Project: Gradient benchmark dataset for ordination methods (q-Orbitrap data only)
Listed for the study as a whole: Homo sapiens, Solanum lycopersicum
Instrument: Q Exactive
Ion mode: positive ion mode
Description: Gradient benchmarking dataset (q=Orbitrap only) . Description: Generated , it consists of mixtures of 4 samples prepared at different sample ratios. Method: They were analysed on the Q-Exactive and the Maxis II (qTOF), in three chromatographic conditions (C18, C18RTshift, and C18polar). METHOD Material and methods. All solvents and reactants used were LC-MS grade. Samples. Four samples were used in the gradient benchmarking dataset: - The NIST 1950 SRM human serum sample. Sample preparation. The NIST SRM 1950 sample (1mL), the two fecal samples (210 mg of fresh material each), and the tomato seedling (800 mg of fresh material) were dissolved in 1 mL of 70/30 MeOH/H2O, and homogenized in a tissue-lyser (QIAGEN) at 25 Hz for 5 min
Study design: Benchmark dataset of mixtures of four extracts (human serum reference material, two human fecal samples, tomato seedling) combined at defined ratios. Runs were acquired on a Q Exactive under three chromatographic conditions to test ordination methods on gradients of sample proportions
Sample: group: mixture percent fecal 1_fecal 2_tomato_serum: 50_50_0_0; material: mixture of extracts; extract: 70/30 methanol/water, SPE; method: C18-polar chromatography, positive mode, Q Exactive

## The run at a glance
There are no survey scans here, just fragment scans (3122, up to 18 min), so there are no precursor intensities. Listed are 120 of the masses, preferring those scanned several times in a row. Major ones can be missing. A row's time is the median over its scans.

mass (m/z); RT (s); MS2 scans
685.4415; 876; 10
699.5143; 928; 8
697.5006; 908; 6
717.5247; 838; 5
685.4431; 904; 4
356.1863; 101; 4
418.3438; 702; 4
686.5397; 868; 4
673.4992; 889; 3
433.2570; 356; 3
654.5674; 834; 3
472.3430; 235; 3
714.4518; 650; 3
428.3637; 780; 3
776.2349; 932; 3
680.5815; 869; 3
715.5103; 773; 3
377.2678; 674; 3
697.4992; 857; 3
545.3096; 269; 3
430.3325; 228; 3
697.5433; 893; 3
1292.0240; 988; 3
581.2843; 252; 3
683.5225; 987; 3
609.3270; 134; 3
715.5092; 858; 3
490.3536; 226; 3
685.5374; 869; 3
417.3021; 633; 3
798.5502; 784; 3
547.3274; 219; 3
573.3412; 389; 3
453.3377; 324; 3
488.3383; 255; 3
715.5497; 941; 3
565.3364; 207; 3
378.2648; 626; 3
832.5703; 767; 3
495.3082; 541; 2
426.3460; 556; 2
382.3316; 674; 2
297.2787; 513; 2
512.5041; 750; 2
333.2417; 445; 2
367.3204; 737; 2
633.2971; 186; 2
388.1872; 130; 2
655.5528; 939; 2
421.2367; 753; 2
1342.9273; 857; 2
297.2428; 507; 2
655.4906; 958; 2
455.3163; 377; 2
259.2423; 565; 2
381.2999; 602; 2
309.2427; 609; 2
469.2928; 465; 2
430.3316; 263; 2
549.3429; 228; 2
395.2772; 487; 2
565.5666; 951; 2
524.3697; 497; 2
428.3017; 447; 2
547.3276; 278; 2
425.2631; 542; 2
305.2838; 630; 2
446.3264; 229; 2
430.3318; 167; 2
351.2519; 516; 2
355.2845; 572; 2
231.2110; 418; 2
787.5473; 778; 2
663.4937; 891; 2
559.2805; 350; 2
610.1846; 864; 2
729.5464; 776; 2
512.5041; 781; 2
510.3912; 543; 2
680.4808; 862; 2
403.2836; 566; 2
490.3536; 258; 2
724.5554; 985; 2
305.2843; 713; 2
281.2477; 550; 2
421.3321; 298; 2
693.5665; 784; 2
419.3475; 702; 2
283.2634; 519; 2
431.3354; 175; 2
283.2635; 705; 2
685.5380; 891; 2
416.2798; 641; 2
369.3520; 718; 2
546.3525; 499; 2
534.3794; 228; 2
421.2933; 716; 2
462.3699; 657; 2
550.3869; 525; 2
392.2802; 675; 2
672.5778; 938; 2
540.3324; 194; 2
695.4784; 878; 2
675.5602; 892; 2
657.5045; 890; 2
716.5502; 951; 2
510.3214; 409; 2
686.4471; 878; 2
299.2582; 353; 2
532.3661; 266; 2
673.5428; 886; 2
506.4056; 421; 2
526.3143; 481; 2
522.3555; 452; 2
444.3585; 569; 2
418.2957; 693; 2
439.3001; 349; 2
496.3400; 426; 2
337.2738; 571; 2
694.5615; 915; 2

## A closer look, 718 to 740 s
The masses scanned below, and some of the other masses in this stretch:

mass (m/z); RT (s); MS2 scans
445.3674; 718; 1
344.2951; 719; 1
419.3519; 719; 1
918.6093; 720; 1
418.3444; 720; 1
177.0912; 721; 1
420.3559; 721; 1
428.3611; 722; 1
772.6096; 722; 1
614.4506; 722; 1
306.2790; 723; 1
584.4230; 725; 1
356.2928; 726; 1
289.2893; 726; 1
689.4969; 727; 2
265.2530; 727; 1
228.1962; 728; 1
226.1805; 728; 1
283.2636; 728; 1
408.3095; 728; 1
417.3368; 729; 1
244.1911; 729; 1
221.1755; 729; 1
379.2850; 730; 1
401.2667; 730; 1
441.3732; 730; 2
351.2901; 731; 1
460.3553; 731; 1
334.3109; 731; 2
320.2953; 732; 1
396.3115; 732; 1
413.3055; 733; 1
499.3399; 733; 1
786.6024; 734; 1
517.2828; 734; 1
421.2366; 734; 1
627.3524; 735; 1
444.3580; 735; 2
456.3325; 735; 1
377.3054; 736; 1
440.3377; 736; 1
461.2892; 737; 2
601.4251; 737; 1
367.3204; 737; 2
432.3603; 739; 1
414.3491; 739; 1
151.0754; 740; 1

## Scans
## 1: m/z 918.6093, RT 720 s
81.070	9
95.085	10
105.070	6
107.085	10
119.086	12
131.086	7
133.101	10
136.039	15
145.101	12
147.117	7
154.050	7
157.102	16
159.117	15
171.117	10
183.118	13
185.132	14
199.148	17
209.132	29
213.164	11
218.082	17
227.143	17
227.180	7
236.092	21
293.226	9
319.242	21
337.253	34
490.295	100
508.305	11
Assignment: Fragments with one fitting formula: 171.117 C13H15+, 159.117 C12H15+, 157.102 C12H13+, 154.050 C7H8NO3+, 147.117 C11H15+, 145.101 C11H13+, 133.101 C10H13+, 131.086 C10H11+, 119.086 C9H11+, 107.085 C8H11+, 105.070 C8H9+, 95.085 C7H11+, 81.070 C6H9+.

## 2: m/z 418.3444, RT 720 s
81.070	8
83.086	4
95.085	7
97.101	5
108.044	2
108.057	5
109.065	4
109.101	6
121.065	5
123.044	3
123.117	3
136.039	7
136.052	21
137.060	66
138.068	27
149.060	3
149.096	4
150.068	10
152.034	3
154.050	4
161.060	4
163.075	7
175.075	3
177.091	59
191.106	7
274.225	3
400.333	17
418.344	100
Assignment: Formula candidates: C23H49NO3P+ 0.22; C25H44N3O2+ 0.11. Precursor loses H2O to 400.333. Fragments with one fitting formula: 154.050 C7H8NO3+, 149.096 C10H13O+, 121.065 C8H9O+, 109.101 C8H13+, 109.065 C7H9O+, 97.101 C7H13+, 95.085 C7H11+, 83.086 C6H11+, 81.070 C6H9+.

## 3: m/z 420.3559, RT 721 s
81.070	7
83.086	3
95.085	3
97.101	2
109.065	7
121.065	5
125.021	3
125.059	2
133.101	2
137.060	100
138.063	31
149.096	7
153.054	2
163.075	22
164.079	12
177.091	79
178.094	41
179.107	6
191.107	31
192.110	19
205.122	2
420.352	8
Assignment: C27H47O3+; most likely C27H46O3 as [M+H]+. No structure assigned. Likely class: Prenol lipids. The selected precursor is its M+1 isotope peak.

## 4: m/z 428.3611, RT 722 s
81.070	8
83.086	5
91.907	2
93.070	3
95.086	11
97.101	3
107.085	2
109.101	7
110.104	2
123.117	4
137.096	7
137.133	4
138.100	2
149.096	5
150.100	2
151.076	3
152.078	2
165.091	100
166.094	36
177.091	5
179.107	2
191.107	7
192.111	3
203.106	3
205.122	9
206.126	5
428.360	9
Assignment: Tentative composition C29H47O2+. The selected precursor is its M+1 isotope peak.

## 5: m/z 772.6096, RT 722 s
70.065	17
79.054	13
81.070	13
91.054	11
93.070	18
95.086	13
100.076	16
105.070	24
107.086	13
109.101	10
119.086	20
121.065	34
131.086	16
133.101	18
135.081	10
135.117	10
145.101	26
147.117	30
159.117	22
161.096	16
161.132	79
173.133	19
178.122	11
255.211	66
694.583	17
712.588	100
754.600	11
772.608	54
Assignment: Precursor loses H2O to 754.600, C2H4O2 to 712.588. Fragments with one fitting formula: 173.133 C13H17+, 161.132 C12H17+, 159.117 C12H15+, 147.117 C11H15+, 145.101 C11H13+, 135.081 C9H11O+, 133.101 C10H13+, 131.086 C10H11+, 121.065 C8H9O+, 119.086 C9H11+, 109.101 C8H13+, 107.086 C8H11+, 105.070 C8H9+, 100.076 C5H10NO+, 95.086 C7H11+, 93.070 C7H9+, 91.054 C7H7+, 81.070 C6H9+, 79.054 C6H7+, 70.065 C4H8N+. Often a marker: 70.065 (proline immonium); isomers are possible.

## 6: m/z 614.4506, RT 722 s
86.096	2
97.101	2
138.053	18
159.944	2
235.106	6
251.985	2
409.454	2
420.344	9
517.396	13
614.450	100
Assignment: Fragments with one fitting formula: 97.101 C7H13+, 86.096 C5H12N+.

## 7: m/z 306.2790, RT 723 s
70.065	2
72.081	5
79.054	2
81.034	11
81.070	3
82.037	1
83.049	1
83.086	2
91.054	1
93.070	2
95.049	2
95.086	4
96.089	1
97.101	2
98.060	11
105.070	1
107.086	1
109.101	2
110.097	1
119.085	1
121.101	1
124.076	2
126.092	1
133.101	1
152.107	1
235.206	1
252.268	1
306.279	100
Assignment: A weak lead: FA 16:2 amide of pyrrolidine, C20H35NO, [M+H]+.
Peak formulas, by exact mass:
70.065 C4H8N+
72.081 C4H10N+
79.054 C6H7+
81.034 C5H5O+
81.070 C6H9+
83.049 C5H7O+
83.086 C6H11+
91.054 C7H7+
93.070 C7H9+
95.049 C6H7O+
95.086 C7H11+
97.101 C7H13+
98.060 C5H8NO+
105.070 C8H9+
107.086 C8H11+ loss of C12H25NO
109.101 C8H13+ loss of C12H23NO
110.097 C7H12N+ loss of C13H24O
119.085 C9H11+ loss of C11H25NO
124.076 C7H10NO+ loss of C13H26
126.092 C7H12NO+ loss of C13H24
133.101 C10H13+ loss of C10H23NO
152.107 C9H14NO+ loss of C11H22
235.206 C16H27O+ loss of C4H9N
306.279 C20H36NO+ (precursor)

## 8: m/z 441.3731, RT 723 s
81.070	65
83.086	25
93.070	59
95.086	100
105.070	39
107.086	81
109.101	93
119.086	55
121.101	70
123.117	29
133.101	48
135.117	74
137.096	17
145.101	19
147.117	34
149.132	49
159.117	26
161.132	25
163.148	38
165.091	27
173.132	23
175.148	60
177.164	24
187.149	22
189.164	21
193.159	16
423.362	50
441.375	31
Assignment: Composition C30H49O2+; not identified further. Likely class: Prenol lipids.
Peak formulas, by exact mass:
81.070 C6H9+
83.086 C6H11+
93.070 C7H9+
95.086 C7H11+
105.070 C8H9+
107.086 C8H11+
109.101 C8H13+
119.086 C9H11+
123.117 C9H15+
133.101 C10H13+
137.096 C9H13O+
145.101 C11H13+
147.117 C11H15+
149.132 C11H17+
159.117 C12H15+
161.132 C12H17+
163.148 C12H19+
165.091 C10H13O2+
173.132 C13H17+
175.148 C13H19+
177.164 C13H21+
187.149 C14H19+
189.164 C14H21+
193.159 C13H21O+
423.362 C30H47O+ loss of H2O
441.375 C30H49O2+ (precursor)

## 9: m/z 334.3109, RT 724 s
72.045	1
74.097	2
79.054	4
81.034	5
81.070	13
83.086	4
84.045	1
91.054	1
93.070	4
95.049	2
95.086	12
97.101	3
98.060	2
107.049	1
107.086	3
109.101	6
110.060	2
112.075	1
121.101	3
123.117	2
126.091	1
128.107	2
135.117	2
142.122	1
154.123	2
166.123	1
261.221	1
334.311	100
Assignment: Composition C22H40NO+; not identified further.
Peak formulas, by exact mass:
72.045 C3H6NO+
74.097 C4H12N+
79.054 C6H7+
81.034 C5H5O+
81.070 C6H9+
83.086 C6H11+
84.045 C4H6NO+
91.054 C7H7+
93.070 C7H9+
95.049 C6H7O+
95.086 C7H11+
97.101 C7H13+
98.060 C5H8NO+
107.049 C7H7O+
107.086 C8H11+
109.101 C8H13+
110.060 C6H8NO+
112.075 C6H10NO+
123.117 C9H15+
126.091 C7H12NO+
128.107 C7H14NO+
142.122 C8H16NO+ loss of C14H24
154.123 C9H16NO+ loss of C13H24
166.123 C10H16NO+ loss of C12H24
261.221 C18H29O+ loss of C4H11N
334.311 C22H40NO+ (precursor)

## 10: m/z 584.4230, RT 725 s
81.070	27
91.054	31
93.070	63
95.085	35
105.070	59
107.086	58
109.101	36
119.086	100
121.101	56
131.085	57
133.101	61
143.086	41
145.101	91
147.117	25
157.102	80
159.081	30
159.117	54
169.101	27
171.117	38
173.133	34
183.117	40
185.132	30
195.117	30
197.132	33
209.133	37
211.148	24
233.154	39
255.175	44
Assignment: Formula candidates: C36H59NO3P+ 0.16. Fragments with one fitting formula: 173.133 C13H17+, 171.117 C13H15+, 169.101 C13H13+, 159.117 C12H15+, 157.102 C12H13+, 147.117 C11H15+, 145.101 C11H13+, 143.086 C11H11+, 133.101 C10H13+, 131.085 C10H11+, 119.086 C9H11+, 109.101 C8H13+, 107.086 C8H11+, 105.070 C8H9+, 95.085 C7H11+, 93.070 C7H9+, 91.054 C7H7+, 81.070 C6H9+. Often a marker: 91.054 (benzyl or tropylium); isomers are possible.

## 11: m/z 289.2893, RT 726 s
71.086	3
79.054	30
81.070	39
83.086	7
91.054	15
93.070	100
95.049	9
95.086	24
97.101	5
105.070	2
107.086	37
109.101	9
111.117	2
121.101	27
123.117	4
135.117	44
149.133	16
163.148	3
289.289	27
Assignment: Composition C21H37+; not identified further.
Peak formulas, by exact mass:
79.054 C6H7+
81.070 C6H9+
83.086 C6H11+
91.054 C7H7+ loss of C14H30
93.070 C7H9+ loss of C14H28
95.086 C7H11+ loss of C14H26
97.101 C7H13+ loss of C14H24
107.086 C8H11+ loss of C13H26
109.101 C8H13+ loss of C13H24
149.133 C11H17+ loss of C10H20
289.289 C21H37+ (precursor)

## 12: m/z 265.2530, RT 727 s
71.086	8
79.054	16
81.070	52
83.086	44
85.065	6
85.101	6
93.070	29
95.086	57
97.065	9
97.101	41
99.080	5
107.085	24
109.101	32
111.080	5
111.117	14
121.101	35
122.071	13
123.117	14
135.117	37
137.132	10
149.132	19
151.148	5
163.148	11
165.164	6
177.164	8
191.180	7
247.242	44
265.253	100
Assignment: Composition C18H33O+; not identified further. Likely class: Fatty Acyls.
Peak formulas, by exact mass:
71.086 C5H11+ loss of C13H22O
79.054 C6H7+ loss of C12H26O
81.070 C6H9+ loss of C12H24O
83.086 C6H11+ loss of C12H22O
85.065 C5H9O+ loss of C13H24
85.101 C6H13+ loss of C12H20O
93.070 C7H9+ loss of C11H24O
95.086 C7H11+ loss of C11H22O
97.065 C6H9O+ loss of C12H24
97.101 C7H13+ loss of C11H20O
99.080 C6H11O+ loss of C12H22
107.085 C8H11+ loss of C10H22O
109.101 C8H13+ loss of C10H20O
111.080 C7H11O+ loss of C11H22
111.117 C8H15+ loss of C10H18O
123.117 C9H15+ loss of C9H18O
137.132 C10H17+ loss of C8H16O
149.132 C11H17+ loss of C7H16O
151.148 C11H19+ loss of C7H14O
163.148 C12H19+ loss of C6H14O
165.164 C12H21+ loss of C6H12O
177.164 C13H21+ loss of C5H12O
191.180 C14H23+ loss of C4H10O
247.242 C18H31+ loss of H2O
265.253 C18H33O+ (precursor)

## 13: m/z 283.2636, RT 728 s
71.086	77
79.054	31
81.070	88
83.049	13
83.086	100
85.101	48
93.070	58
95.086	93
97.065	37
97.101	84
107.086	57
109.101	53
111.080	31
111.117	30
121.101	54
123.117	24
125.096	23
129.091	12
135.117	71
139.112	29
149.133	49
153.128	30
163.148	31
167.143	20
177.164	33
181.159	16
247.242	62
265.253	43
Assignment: [M+H]+ of C18H34O2. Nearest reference: FA 18:1; the fit is partial. Class: fatty acid.
Peak formulas, by exact mass:
71.086 C5H11+
79.054 C6H7+
81.070 C6H9+
83.086 C6H11+
85.101 C6H13+ loss of C12H22O2
93.070 C7H9+
95.086 C7H11+ loss of C11H24O2
97.065 C6H9O+ loss of C12H26O
97.101 C7H13+ loss of C11H22O2
107.086 C8H11+
109.101 C8H13+ loss of C10H22O2
111.080 C7H11O+ loss of C11H24O
111.117 C8H15+ loss of C10H20O2
123.117 C9H15+ loss of C9H20O2
125.096 C8H13O+ loss of C10H22O
139.112 C9H15O+ loss of C9H20O
149.133 C11H17+
167.143 C11H19O+ loss of C7H16O
247.242 C18H31+ loss of 2 H2O
265.253 C18H33O+ loss of H2O

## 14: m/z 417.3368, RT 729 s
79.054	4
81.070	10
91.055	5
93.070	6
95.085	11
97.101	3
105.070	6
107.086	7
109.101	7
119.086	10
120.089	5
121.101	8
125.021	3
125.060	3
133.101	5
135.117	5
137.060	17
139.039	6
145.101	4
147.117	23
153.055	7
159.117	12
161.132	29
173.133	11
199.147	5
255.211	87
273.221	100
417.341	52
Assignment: Formula C27H44O3, ion [M+H]+. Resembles Tigogenin (CC1CCC2(OC1)OC1CC3C4CCC5CC(O)CCC5(C)C4CCC3(C)C1C2C) but not peak for peak; possibly an isomer. Belongs to Lipids and lipid-like molecules > Prenol lipids.
Peak formulas, by exact mass:
79.054 C6H7+
81.070 C6H9+
91.055 C7H7+
93.070 C7H9+
95.085 C7H11+
105.070 C8H9+
107.086 C8H11+
109.101 C8H13+
119.086 C9H11+
133.101 C10H13+
145.101 C11H13+
147.117 C11H15+
159.117 C12H15+
161.132 C12H17+
173.133 C13H17+
199.147 C15H19+
255.211 C19H27+ loss of C8H18O3
273.221 C19H29O+ loss of C8H16O2
417.341 C27H45O3+ (precursor)

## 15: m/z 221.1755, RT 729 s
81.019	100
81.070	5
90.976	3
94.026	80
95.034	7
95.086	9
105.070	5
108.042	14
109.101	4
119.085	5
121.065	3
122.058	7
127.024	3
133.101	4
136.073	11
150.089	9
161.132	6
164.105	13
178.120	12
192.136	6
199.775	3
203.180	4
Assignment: Formula candidates: C11H25O4+ 0.40. Fragments with one fitting formula: 161.132 C12H17+.

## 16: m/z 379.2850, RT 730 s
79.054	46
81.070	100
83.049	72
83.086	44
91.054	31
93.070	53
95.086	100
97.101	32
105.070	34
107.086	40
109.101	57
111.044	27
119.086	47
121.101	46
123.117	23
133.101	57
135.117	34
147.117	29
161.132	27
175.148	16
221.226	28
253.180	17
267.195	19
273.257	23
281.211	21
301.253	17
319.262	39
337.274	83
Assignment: Composition C23H39O4+; not identified further.
Peak formulas, by exact mass:
79.054 C6H7+
81.070 C6H9+
83.049 C5H7O+
83.086 C6H11+
91.054 C7H7+
93.070 C7H9+
95.086 C7H11+
97.101 C7H13+
105.070 C8H9+
107.086 C8H11+
109.101 C8H13+
111.044 C6H7O2+
119.086 C9H11+
123.117 C9H15+
133.101 C10H13+
147.117 C11H15+
161.132 C12H17+
175.148 C13H19+
221.226 C16H29+ loss of C7H10O4
253.180 C15H25O3+ loss of C8H14O
273.257 C20H33+ loss of C3H6O4
281.211 C17H29O3+ loss of C6H10O
301.253 C21H33O+ loss of C2H6O3
337.274 C21H37O3+ loss of C2H2O

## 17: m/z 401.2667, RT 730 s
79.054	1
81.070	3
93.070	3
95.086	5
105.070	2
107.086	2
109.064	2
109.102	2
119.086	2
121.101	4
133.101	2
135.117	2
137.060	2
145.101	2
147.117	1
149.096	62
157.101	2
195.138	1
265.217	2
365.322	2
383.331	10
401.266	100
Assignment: C23H38NaO4+; most likely C23H38O4 as [M+Na]+. No structure assigned. This ion alone may not settle the call.
Peak formulas, by exact mass:
81.070 C6H9+
93.070 C7H9+
95.086 C7H11+
149.096 C10H13O+
401.266 C23H38NaO4+ (precursor)

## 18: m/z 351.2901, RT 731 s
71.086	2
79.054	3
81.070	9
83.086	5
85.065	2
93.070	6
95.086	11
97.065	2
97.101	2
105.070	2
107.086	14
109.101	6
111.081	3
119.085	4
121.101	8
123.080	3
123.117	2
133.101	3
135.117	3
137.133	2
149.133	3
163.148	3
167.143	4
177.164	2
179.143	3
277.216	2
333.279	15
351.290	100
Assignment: Tentatively 3,4-Dimethyl-5-pentyl-2-furanundecanoic acid, CCCCCc1oc(CCCCCCCCCCC(=O)O)c(C)c1C or a related isomer (C22H38O3, [M+H]+).
Chance of each structure for C22H38O3 [M+H]+:
3,4-Dimethyl-5-pentyl-2-furanundecanoic acid, CCCCCc1oc(CCCCCCCCCCC(=O)O)c(C)c1C: 41%
something else: 59%
Peak formulas, by exact mass:
71.086 C5H11+
79.054 C6H7+
81.070 C6H9+
83.086 C6H11+
85.065 C5H9O+
93.070 C7H9+
95.086 C7H11+
97.065 C6H9O+
97.101 C7H13+
105.070 C8H9+
107.086 C8H11+
109.101 C8H13+
111.081 C7H11O+
119.085 C9H11+
123.080 C8H11O+
123.117 C9H15+
133.101 C10H13+
137.133 C10H17+
149.133 C11H17+
163.148 C12H19+ loss of C10H20O3
167.143 C11H19O+ loss of C11H20O2
177.164 C13H21+ loss of C9H18O3
179.143 C12H19O+ loss of C10H20O2
277.216 C18H29O2+ loss of C4H10O
333.279 C22H37O2+ loss of H2O
351.290 C22H39O3+ (precursor)

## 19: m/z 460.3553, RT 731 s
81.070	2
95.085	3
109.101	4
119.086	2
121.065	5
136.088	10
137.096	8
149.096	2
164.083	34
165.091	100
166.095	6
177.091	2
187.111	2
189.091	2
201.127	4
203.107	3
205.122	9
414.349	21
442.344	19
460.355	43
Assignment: Formula candidates: C25H51NO4P+ 0.83; C27H46N3O3+ 0.13. The first would be C25H50NO4P as [M+H]+. Under C25H51NO4P+: fragment formulas: 442.344 C25H49NO3P+, 137.096 C9H13O+, 121.065 C8H9O+, 109.101 C8H13+. Precursor loses H2O to 442.344, CH2O2 to 414.349.

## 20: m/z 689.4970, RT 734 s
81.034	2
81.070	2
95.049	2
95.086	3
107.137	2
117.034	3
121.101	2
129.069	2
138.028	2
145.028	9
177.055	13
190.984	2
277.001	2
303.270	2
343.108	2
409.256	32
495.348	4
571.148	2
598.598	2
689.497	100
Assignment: Fragments with one fitting formula: 95.086 C7H11+, 95.049 C6H7O+, 81.070 C6H9+, 81.034 C5H5O+.

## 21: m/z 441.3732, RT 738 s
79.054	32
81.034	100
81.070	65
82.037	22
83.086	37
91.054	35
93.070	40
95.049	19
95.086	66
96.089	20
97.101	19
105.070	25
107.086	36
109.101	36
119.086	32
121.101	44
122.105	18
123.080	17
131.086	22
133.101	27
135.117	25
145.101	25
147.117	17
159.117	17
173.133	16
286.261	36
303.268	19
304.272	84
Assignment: Composition C30H49O2+; not identified further.
Chance of each structure for C30H48O2 [M+H]+:
Duryne, C#CC(O)C=CCCCCCCCCCC=CCCCCCCCCCC=CC(O)C#C: 19%
triaconta-4,15,27-trien-1,29-diyne-3,26-diol, C#CC=CC(O)CCCCCCCCCC=CCCCCCCCCCC=CC(O)C#C: 8%
something else: 73%
Peak formulas, by exact mass:
79.054 C6H7+
81.034 C5H5O+
81.070 C6H9+
83.086 C6H11+
91.054 C7H7+
93.070 C7H9+
95.049 C6H7O+
95.086 C7H11+
97.101 C7H13+
105.070 C8H9+
107.086 C8H11+
109.101 C8H13+
119.086 C9H11+
123.080 C8H11O+
131.086 C10H11+
133.101 C10H13+
145.101 C11H13+
147.117 C11H15+
159.117 C12H15+
173.133 C13H17+
303.268 C21H35O+ loss of C9H14O

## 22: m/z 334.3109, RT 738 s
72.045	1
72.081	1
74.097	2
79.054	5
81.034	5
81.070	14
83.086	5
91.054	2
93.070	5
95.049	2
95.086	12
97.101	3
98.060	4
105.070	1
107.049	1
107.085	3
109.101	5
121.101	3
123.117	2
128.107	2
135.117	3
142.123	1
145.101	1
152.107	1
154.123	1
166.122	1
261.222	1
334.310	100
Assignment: Composition C22H40NO+; not identified further.
Peak formulas, by exact mass:
72.045 C3H6NO+
72.081 C4H10N+
74.097 C4H12N+
79.054 C6H7+
81.034 C5H5O+
81.070 C6H9+
83.086 C6H11+
91.054 C7H7+
93.070 C7H9+
95.049 C6H7O+
95.086 C7H11+
97.101 C7H13+
98.060 C5H8NO+
105.070 C8H9+
107.049 C7H7O+
107.085 C8H11+
109.101 C8H13+
123.117 C9H15+
128.107 C7H14NO+
142.123 C8H16NO+ loss of C14H24
145.101 C11H13+
152.107 C9H14NO+ loss of C13H26
154.123 C9H16NO+ loss of C13H24
166.122 C10H16NO+ loss of C12H24
261.222 C18H29O+ loss of C4H11N
334.310 C22H40NO+ (precursor)

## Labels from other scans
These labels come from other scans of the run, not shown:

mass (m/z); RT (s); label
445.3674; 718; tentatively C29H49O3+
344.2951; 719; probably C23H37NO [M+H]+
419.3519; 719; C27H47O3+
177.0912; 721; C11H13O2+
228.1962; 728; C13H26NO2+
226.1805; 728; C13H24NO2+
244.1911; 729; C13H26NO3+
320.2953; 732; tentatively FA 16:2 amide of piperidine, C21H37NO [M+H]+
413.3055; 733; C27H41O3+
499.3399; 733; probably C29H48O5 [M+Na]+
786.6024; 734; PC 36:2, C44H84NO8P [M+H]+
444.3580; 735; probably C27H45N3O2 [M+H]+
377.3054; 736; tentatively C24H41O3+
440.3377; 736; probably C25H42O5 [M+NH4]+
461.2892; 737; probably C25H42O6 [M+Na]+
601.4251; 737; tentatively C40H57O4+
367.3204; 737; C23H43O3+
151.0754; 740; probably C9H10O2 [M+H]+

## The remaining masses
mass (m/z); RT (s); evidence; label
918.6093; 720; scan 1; not assigned
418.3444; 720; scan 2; not assigned
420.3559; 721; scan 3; perhaps an isotope peak of C27H47O3+
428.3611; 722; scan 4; perhaps an isotope peak of C29H47O2+
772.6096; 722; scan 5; not assigned
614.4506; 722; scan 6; not assigned
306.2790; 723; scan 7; tentatively FA 16:2 amide of pyrrolidine, C20H35NO [M+H]+
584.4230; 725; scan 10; not assigned
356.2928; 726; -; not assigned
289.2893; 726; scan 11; C21H37+
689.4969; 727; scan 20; not assigned
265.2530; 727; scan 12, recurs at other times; C18H33O+ (perhaps background, or a peak's tail)
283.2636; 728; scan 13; tentatively FA 18:1 or an isomer, C18H34O2 [M+H]+
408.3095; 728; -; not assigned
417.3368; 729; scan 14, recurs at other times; tentatively Tigogenin or an isomer, C27H44O3 [M+H]+ (perhaps background, or a peak's tail)
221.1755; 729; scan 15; not assigned
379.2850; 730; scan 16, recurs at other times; C23H39O4+ (perhaps background, or a peak's tail)
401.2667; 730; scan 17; probably C23H38O4 [M+Na]+
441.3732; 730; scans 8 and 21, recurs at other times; C30H49O2+ (perhaps background, or a peak's tail)
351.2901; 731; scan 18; tentatively 3,4-Dimethyl-5-pentyl-2-furanundecanoic acid or an isomer, C22H38O3 [M+H]+
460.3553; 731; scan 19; not assigned
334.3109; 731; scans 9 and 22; C22H40NO+
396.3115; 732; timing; probably [M+NH4]+ of the molecule that gives 401.2667 (C23H38O4)
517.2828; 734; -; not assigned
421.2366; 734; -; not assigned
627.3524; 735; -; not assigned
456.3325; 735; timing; probably [M+NH4]+ of the molecule that gives 461.2892 (C25H42O6)
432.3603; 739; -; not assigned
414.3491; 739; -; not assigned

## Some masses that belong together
- At 730 s, 2 masses probably come from one molecule, C23H38O4: 401.2667 [M+Na]+ and 396.3115 [M+NH4]+.
- At 737 s, 2 masses probably come from one molecule, C25H42O6: 461.2892 [M+Na]+ and 456.3325 [M+NH4]+.